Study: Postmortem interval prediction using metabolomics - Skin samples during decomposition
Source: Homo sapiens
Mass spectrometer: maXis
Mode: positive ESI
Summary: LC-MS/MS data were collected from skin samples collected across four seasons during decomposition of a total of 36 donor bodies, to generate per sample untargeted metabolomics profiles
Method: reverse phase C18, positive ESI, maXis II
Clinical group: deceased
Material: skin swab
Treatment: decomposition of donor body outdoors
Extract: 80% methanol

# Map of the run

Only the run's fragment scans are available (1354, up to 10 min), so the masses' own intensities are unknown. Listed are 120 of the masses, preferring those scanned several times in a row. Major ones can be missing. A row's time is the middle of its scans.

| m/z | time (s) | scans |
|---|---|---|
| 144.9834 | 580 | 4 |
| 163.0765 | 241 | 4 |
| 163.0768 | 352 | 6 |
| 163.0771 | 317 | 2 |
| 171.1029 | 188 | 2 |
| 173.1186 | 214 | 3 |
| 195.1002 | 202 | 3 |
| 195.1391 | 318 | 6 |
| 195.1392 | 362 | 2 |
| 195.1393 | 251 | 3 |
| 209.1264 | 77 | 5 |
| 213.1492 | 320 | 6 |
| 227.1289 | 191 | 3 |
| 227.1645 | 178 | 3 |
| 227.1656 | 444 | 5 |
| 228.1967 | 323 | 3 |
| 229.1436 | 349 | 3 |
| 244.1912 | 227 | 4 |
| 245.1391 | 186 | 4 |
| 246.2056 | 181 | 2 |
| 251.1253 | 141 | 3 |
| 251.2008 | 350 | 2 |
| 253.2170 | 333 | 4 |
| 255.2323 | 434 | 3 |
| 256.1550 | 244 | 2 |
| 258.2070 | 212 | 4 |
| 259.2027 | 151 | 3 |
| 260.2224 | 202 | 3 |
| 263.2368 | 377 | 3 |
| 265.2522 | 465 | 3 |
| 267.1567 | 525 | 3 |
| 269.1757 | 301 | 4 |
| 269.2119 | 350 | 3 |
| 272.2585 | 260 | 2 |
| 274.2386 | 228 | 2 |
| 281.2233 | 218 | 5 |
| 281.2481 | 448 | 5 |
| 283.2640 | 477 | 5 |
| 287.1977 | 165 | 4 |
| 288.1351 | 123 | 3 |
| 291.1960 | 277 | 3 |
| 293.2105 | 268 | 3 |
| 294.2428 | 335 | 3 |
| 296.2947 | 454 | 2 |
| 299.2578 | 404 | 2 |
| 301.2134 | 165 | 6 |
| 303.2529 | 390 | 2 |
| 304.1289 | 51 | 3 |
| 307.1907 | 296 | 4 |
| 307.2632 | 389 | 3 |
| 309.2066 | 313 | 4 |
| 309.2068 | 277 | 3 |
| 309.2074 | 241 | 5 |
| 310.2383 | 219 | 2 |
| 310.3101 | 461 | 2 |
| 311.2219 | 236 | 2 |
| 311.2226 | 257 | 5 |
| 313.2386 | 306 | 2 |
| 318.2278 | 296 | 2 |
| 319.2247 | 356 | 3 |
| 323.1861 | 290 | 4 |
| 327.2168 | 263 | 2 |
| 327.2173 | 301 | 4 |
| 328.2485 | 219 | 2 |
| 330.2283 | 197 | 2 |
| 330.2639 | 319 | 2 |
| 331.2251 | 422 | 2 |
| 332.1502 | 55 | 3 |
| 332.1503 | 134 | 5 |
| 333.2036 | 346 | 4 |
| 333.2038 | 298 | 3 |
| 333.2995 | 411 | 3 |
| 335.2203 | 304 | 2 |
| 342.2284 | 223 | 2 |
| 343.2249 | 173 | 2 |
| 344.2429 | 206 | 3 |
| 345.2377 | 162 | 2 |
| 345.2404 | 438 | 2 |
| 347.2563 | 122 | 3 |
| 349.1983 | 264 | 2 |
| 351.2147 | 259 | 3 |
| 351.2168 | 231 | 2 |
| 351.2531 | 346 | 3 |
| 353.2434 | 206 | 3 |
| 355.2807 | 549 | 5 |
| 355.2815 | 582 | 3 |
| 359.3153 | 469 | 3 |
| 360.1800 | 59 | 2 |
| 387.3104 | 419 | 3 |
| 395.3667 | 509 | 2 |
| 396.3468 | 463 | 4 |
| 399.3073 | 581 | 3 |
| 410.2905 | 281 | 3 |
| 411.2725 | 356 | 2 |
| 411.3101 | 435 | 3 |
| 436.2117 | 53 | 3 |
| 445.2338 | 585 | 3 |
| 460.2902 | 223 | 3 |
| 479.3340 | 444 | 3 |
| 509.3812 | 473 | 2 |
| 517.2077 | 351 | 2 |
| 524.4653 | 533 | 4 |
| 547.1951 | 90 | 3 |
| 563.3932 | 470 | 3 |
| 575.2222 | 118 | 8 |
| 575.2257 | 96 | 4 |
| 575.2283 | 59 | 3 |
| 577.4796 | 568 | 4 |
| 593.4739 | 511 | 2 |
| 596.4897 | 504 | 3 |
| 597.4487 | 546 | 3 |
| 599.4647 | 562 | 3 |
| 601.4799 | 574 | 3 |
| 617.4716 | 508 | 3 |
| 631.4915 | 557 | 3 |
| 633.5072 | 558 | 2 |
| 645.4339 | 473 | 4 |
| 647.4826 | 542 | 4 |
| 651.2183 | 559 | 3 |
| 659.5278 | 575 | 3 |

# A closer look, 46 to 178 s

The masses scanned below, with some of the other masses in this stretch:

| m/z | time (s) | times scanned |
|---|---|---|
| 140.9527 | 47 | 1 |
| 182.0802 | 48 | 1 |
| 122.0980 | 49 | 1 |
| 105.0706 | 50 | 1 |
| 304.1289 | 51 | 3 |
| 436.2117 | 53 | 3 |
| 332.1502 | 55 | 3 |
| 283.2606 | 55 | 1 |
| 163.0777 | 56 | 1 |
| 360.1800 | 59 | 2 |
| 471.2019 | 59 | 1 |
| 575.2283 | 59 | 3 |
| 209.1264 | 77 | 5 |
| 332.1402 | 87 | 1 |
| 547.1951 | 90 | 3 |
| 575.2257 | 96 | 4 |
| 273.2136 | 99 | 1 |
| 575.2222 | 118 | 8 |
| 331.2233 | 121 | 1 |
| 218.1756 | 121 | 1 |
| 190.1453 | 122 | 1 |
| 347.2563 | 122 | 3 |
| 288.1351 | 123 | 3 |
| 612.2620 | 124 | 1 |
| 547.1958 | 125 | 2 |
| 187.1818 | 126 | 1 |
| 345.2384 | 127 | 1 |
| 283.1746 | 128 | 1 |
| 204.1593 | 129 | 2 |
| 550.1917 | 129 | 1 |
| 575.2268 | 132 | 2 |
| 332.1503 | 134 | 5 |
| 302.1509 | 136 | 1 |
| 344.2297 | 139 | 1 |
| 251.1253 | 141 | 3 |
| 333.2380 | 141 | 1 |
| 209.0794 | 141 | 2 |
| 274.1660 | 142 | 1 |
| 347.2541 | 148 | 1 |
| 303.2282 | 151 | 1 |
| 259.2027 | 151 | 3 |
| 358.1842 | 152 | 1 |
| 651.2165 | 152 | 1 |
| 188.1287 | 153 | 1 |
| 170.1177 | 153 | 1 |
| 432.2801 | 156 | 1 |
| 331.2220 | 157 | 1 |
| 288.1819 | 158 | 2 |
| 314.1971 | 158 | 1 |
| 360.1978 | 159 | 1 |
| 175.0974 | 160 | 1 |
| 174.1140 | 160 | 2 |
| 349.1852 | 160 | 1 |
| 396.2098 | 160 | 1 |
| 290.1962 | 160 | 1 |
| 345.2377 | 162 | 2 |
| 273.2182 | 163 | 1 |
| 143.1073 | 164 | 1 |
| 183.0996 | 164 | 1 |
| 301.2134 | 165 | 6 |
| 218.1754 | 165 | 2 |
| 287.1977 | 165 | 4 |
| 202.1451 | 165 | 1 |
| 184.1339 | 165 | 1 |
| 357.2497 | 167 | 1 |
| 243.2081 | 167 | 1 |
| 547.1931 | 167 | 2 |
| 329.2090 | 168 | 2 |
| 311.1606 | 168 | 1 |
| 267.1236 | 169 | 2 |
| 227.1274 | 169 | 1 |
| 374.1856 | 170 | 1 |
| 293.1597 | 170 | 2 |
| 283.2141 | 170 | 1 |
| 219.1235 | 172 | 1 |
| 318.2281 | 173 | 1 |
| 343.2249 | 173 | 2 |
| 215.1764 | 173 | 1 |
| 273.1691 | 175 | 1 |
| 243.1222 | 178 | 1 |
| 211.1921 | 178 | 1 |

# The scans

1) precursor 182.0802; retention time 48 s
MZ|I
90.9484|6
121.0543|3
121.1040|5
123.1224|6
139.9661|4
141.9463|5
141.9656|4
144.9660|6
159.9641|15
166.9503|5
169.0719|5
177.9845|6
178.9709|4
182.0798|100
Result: Ion formula C7H13NNaO3+; adduct and structure open. Another ion of the same compound would help confirm this.

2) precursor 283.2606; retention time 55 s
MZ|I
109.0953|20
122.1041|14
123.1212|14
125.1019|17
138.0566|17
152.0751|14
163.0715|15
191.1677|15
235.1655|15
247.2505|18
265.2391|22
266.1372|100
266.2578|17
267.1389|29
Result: Ion formula C18H35O2+; adduct and structure open. This scan alone may not settle the call. Some main peaks are unassigned, so the spectrum may be mixed.

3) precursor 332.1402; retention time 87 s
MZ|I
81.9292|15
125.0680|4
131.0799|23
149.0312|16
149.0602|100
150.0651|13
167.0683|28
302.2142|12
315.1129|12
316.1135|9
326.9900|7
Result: Mass differences fit NH3 to 315.1129. Small ions: 131.0799 C5H11N2O2+. Candidate ion formulas, none certain: C11H23N3NaO7+, score 0.40; C17H22N3O2S+, score 0.29.

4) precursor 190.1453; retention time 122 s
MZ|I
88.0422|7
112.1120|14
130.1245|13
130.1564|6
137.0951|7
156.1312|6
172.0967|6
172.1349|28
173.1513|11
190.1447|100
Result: C9H20NO3+; most likely C9H19NO3 as [M+H]+. No structure assigned. Class: Carboxylic acids and derivatives. This scan alone may not settle the call.
Fragment ions: 190.1447: precursor; 172.1349: C9H18NO2+ (loss of H2O); 137.0951: C9H13O+ (loss of 2 H2O + NH3); 130.1245: C7H16NO+ (loss of C2H4O2); 112.1120: C7H14N+ (loss of C2H6O3)

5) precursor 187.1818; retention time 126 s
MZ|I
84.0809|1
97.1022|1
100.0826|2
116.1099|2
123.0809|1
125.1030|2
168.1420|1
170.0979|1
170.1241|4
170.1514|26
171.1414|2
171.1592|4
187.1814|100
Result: Ion formula C10H23N2O+; adduct and structure open. This scan alone may not settle the call.

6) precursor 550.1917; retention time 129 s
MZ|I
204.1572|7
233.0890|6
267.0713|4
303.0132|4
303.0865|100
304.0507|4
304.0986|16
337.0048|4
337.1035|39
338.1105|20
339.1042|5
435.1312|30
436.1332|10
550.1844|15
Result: Candidate ion formulas, none certain: C26H32NO12+, score 0.54. Under C26H32NO12+: fragment formulas: 435.1312 C21H23O10+, 338.1105 C12H20NO10+, 337.1035 C20H17O5+, 304.0507 C7H14NO12+, 303.0865 C16H15O6+, 267.0713 C9H15O9+, 204.1572 C10H22NO3+.

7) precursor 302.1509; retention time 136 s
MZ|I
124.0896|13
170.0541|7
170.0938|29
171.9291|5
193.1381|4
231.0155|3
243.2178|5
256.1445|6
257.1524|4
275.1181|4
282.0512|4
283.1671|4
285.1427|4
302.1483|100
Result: C16H20N3O3+; most likely C16H19N3O3 as [M+H]+. No structure assigned. This scan alone may not settle the call.
Ranked candidates for C16H19N3O3 [M+H]+: Cn1ccnc1CC(NC(=O)CCc1ccccc1)C(=O)O (9%); 2-(3-phenylpropanoylamino)-4-(1H-pyrazol-4-yl)butanoic acid, O=C(CCc1ccccc1)NC(CCc1cn[nH]c1)C(=O)O (4%); not listed (87%)
Fragment ions: 302.1483: precursor; 256.1445: C15H18N3O+ (loss of CH2O2)

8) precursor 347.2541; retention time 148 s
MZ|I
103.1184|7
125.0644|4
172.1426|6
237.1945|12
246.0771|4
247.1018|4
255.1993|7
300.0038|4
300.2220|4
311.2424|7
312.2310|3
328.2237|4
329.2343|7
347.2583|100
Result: Small ions: 172.1426 C8H18N3O+.

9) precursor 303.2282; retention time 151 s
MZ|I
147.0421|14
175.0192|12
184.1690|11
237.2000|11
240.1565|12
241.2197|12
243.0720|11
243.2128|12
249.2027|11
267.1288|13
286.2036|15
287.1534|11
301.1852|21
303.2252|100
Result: Mass differences fit NH3 to 286.2036.

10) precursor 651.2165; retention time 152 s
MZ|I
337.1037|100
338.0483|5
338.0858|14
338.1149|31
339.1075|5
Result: Ion formula C36H36NaO10+; adduct and structure open. This scan alone may not settle the call.

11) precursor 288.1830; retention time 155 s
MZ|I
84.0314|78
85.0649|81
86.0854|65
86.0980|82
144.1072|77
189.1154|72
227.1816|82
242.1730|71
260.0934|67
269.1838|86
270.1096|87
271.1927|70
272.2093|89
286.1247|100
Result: Ion formula probably C14H26NO5+. This scan alone may not settle the call.

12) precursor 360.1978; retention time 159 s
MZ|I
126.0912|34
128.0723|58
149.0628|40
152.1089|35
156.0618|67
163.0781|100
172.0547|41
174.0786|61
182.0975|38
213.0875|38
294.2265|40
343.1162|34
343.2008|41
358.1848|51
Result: Small ions: 152.1089 C9H14NO+, 128.0723 C6H10NO2+.

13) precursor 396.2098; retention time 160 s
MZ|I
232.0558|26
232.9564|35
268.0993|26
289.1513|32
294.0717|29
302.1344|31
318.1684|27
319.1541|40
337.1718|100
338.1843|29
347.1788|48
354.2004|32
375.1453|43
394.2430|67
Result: Mass differences fit C2H2O to 354.2004.

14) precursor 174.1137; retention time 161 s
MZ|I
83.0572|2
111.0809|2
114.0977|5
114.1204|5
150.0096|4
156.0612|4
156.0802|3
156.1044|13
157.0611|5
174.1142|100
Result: Ion formula probably C8H16NO3+. This scan alone may not settle the call.

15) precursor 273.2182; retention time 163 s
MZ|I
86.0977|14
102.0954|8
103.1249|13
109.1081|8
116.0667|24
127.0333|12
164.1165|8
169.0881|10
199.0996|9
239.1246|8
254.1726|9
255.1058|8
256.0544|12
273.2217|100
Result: Small ions: 86.0977 C5H12N+. Commonly read as 86.0977 (leucine or isoleucine immonium), though other structures fit.

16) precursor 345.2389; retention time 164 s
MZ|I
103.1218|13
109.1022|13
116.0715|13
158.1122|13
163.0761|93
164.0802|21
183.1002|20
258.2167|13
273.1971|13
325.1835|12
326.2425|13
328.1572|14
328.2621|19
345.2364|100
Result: Small ions: 116.0715 C5H10NO2+, 109.1022 C8H13+, 103.1218 C5H15N2+. Candidate ion formulas, none certain: C17H33N2O5+, score 0.26.

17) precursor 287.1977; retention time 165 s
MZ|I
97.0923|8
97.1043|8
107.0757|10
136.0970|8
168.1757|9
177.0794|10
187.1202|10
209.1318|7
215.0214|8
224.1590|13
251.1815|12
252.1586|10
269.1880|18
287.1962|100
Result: Mass differences fit H2O to 269.1880. Small ions: 168.1757 C11H22N+.

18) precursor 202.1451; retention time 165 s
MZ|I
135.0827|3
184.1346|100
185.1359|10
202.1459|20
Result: Ion formula C10H20NO3+; adduct and structure open. This scan alone may not settle the call.
Fragment ions: 202.1459: precursor; 184.1346: C10H18NO2+ (loss of H2O)

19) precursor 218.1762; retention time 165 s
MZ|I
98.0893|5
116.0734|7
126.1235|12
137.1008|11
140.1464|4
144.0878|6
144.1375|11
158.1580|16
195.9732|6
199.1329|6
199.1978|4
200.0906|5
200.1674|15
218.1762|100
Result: Ion formula C11H24NO3+; adduct and structure open. This scan alone may not settle the call.

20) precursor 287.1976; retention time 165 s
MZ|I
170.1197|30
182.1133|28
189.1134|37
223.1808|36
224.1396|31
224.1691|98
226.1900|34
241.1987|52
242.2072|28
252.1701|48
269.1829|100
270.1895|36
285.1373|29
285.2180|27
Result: Mass differences fit CH2O2 + H2O to 223.1808.

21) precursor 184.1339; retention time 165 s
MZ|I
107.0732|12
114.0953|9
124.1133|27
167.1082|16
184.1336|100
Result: C10H18NO2+; most likely C10H17NO2 as [M+H]+. No structure assigned.
Ranked candidates for C10H17NO2 [M+H]+: O-acetyltropine, CC(=O)OC1CC2CCC(C1)N2C (7%); methyl 2,3,3a,4,5,6,7,7a-octahydro-1H-indole-2-carboxylate, COC(=O)C1CC2CCCCC2N1 (3%); not listed (90%)
Fragment ions: 184.1336: precursor; 167.1082: C10H15O2+ (loss of NH3); 124.1133: C8H14N+ (loss of C2H4O2)

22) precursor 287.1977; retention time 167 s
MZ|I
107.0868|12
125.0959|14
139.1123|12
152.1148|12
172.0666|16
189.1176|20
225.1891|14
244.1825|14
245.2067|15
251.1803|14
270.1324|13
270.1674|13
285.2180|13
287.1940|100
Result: Small ions: 107.0868 C8H11+.

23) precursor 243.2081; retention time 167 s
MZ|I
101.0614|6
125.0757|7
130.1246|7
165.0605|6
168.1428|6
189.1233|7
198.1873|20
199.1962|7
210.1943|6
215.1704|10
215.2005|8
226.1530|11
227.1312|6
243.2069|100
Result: Mass differences fit CH3NO to 198.1873. Small ions: 101.0614 C5H9O2+.

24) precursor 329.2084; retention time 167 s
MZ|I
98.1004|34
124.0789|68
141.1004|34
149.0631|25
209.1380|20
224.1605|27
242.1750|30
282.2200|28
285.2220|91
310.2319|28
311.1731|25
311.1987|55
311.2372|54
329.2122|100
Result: Mass differences fit H2O to 311.1987, CO2 to 285.2220.

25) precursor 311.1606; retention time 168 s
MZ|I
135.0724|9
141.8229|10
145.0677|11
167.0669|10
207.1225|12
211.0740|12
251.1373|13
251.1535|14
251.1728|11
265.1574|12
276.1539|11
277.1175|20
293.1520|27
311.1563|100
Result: Mass differences fit H2O to 293.1520, CH2O2 to 265.1574. Candidate ion formulas, none certain: C15H23N2O5+, score 0.52. The first would be C15H22N2O5 as [M+H]+. Under C15H23N2O5+: assigned product ions: 293.1520 C15H21N2O4+, 277.1175 C14H17N2O4+, 265.1574 C14H21N2O3+, 251.1373 C13H19N2O3+, 211.0740 C14H11O2+, 207.1225 C9H19O5+, 167.0669 C4H11N2O5+.

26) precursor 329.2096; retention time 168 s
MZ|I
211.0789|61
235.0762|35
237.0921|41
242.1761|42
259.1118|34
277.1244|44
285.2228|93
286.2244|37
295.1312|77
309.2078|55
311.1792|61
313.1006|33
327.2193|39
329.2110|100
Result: Ion formula probably C21H29O3+. Some main peaks are unassigned, so the spectrum may be mixed.

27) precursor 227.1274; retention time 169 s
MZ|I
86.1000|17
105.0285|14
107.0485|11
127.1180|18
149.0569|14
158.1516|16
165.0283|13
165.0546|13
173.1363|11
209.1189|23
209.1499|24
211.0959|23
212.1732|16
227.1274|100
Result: Ion formula C12H19O4+; adduct and structure open. This scan alone may not settle the call.

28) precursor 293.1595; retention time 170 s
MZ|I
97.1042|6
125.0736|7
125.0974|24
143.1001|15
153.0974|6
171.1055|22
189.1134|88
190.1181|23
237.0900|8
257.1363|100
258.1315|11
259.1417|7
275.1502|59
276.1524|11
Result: Mass differences fit H2O to 275.1502. Candidate ion formulas, none certain: C13H25O7+, score 0.81. The first would be C13H24O7 as [M+H]+. Under C13H25O7+: peaks explained: 275.1502 C13H23O6+, 257.1363 C13H21O5+, 189.1134 C9H17O4+, 125.0974 C8H13O+.

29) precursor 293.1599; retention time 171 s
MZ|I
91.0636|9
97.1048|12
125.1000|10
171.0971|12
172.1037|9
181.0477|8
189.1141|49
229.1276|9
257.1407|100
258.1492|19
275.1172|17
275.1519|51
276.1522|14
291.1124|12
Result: Mass differences fit H2O to 275.1519, 2 H2O to 257.1407. Candidate ion formulas, none certain: C13H25O7+, score 0.63; C14H21N4O3+, score 0.36. The first would be C13H24O7 as [M+H]+. Under C13H25O7+: assigned ions: 275.1519 C13H23O6+, 257.1407 C13H21O5+, 189.1141 C9H17O4+.

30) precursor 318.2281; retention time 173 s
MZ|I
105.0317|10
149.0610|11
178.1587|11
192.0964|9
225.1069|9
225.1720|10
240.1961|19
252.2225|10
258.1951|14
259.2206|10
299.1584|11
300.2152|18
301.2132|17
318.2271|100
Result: Ion formula probably C16H32NO5+. This scan alone may not settle the call.

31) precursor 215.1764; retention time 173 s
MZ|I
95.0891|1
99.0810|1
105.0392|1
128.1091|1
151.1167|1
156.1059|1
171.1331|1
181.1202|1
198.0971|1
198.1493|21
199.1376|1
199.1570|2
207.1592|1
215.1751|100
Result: Mass differences fit NH3 to 198.1493. Candidate ion formulas, none certain: C11H23N2O2+, score 0.24.

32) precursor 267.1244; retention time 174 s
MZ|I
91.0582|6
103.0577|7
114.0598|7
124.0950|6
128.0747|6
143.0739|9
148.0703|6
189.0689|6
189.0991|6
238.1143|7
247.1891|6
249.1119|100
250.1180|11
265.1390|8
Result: [M+H]+ of C15H14N4O; best candidate, uncertain: fepitrizol, Cn1nc(-c2cccnc2)nc1-c1ccccc1CO. This scan alone may not settle the call.
Ranked candidates for C15H14N4O [M+H]+: fepitrizol, Cn1nc(-c2cccnc2)nc1-c1ccccc1CO (66%); not listed (34%)
Fragment ions: 249.1119: C15H13N4+ (loss of H2O)

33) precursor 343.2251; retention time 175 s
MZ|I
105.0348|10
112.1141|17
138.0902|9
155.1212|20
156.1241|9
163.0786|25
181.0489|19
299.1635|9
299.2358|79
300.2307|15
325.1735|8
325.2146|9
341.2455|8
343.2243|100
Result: Mass differences fit H2O to 325.2146, CO2 to 299.2358.

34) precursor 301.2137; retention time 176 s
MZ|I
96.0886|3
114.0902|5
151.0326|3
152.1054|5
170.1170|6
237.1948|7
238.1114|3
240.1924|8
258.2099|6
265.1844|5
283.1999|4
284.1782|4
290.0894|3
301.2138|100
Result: Mass differences fit HNCO to 258.2099.

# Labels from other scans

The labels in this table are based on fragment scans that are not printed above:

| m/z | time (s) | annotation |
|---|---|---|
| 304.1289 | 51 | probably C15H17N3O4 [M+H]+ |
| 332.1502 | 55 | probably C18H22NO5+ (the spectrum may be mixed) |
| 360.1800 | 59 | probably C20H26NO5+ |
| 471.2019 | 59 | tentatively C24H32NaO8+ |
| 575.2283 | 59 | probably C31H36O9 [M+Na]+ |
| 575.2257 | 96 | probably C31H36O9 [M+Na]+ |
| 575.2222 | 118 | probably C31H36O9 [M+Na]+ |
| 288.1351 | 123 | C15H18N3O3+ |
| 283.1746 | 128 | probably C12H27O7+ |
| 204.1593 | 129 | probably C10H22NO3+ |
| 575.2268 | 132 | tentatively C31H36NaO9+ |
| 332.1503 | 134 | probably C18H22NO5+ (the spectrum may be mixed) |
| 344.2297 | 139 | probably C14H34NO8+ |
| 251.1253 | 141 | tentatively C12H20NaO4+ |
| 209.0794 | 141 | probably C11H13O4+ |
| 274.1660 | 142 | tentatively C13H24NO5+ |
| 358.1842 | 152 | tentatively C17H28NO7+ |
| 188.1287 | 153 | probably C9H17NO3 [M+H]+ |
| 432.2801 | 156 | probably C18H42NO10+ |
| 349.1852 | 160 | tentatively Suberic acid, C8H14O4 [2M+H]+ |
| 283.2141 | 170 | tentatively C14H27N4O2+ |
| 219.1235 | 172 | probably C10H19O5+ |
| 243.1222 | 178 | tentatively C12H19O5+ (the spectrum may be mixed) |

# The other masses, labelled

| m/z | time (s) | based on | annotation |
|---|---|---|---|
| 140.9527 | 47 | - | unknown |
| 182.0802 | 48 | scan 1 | probably C7H13NNaO3+ |
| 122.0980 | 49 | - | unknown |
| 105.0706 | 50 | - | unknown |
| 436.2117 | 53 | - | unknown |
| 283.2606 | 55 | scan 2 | probably C18H35O2+ (the spectrum may be mixed) |
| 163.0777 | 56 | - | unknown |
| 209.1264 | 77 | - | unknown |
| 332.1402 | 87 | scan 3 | unknown |
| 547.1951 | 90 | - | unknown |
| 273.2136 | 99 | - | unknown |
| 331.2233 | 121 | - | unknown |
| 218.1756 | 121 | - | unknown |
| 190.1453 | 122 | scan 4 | probably C9H19NO3 [M+H]+ |
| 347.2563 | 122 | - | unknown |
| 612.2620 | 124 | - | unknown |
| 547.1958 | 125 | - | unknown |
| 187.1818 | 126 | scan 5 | probably C10H23N2O+ |
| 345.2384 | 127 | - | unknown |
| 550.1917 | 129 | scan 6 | unknown |
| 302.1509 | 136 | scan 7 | probably C16H19N3O3 [M+H]+ |
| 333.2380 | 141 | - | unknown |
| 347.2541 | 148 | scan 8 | unknown |
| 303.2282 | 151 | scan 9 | unknown |
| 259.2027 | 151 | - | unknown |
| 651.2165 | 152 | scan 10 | probably C36H36NaO10+ |
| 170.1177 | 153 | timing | probably [M+H-H2O]+ of the molecule that gives 188.1287 (C9H17NO3) |
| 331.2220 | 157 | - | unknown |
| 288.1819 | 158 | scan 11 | tentatively C14H26NO5+ |
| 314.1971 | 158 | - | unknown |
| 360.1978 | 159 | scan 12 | unknown |
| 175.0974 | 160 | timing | probably [M+H]+ of the molecule that gives 349.1852 (tentatively Suberic acid) |
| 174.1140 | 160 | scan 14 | tentatively C8H16NO3+ |
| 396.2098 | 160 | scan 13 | unknown |
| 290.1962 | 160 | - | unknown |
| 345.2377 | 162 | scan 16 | unknown |
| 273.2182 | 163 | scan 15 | unknown |
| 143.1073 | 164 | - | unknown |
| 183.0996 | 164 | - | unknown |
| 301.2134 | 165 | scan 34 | unknown |
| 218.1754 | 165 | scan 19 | probably C11H24NO3+ |
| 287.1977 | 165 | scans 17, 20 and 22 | unknown |
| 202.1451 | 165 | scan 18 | probably C10H20NO3+ |
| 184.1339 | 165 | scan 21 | probably C10H17NO2 [M+H]+ |
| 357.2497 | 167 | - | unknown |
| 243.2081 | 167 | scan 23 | unknown |
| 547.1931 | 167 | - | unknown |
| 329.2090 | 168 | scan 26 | tentatively C21H29O3+ (the spectrum may be mixed) |
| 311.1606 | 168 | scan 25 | unknown |
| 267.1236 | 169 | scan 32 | tentatively fepitrizol, C15H14N4O [M+H]+ |
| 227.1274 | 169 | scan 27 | probably C12H19O4+ |
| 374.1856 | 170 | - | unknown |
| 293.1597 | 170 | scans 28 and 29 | unknown |
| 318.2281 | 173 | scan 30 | tentatively C16H32NO5+ |
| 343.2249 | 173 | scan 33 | unknown |
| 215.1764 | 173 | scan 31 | unknown |
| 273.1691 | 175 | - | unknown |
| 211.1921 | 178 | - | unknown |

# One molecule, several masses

- At 153 s, 2 masses probably come from one molecule, C9H17NO3: 188.1287 [M+H]+ and 170.1177 [M+H-H2O]+.
- At 160 s, 2 masses probably come from one molecule, tentatively Suberic acid (C8H14O4): 349.1852 [2M+H]+ and 175.0974 [M+H]+.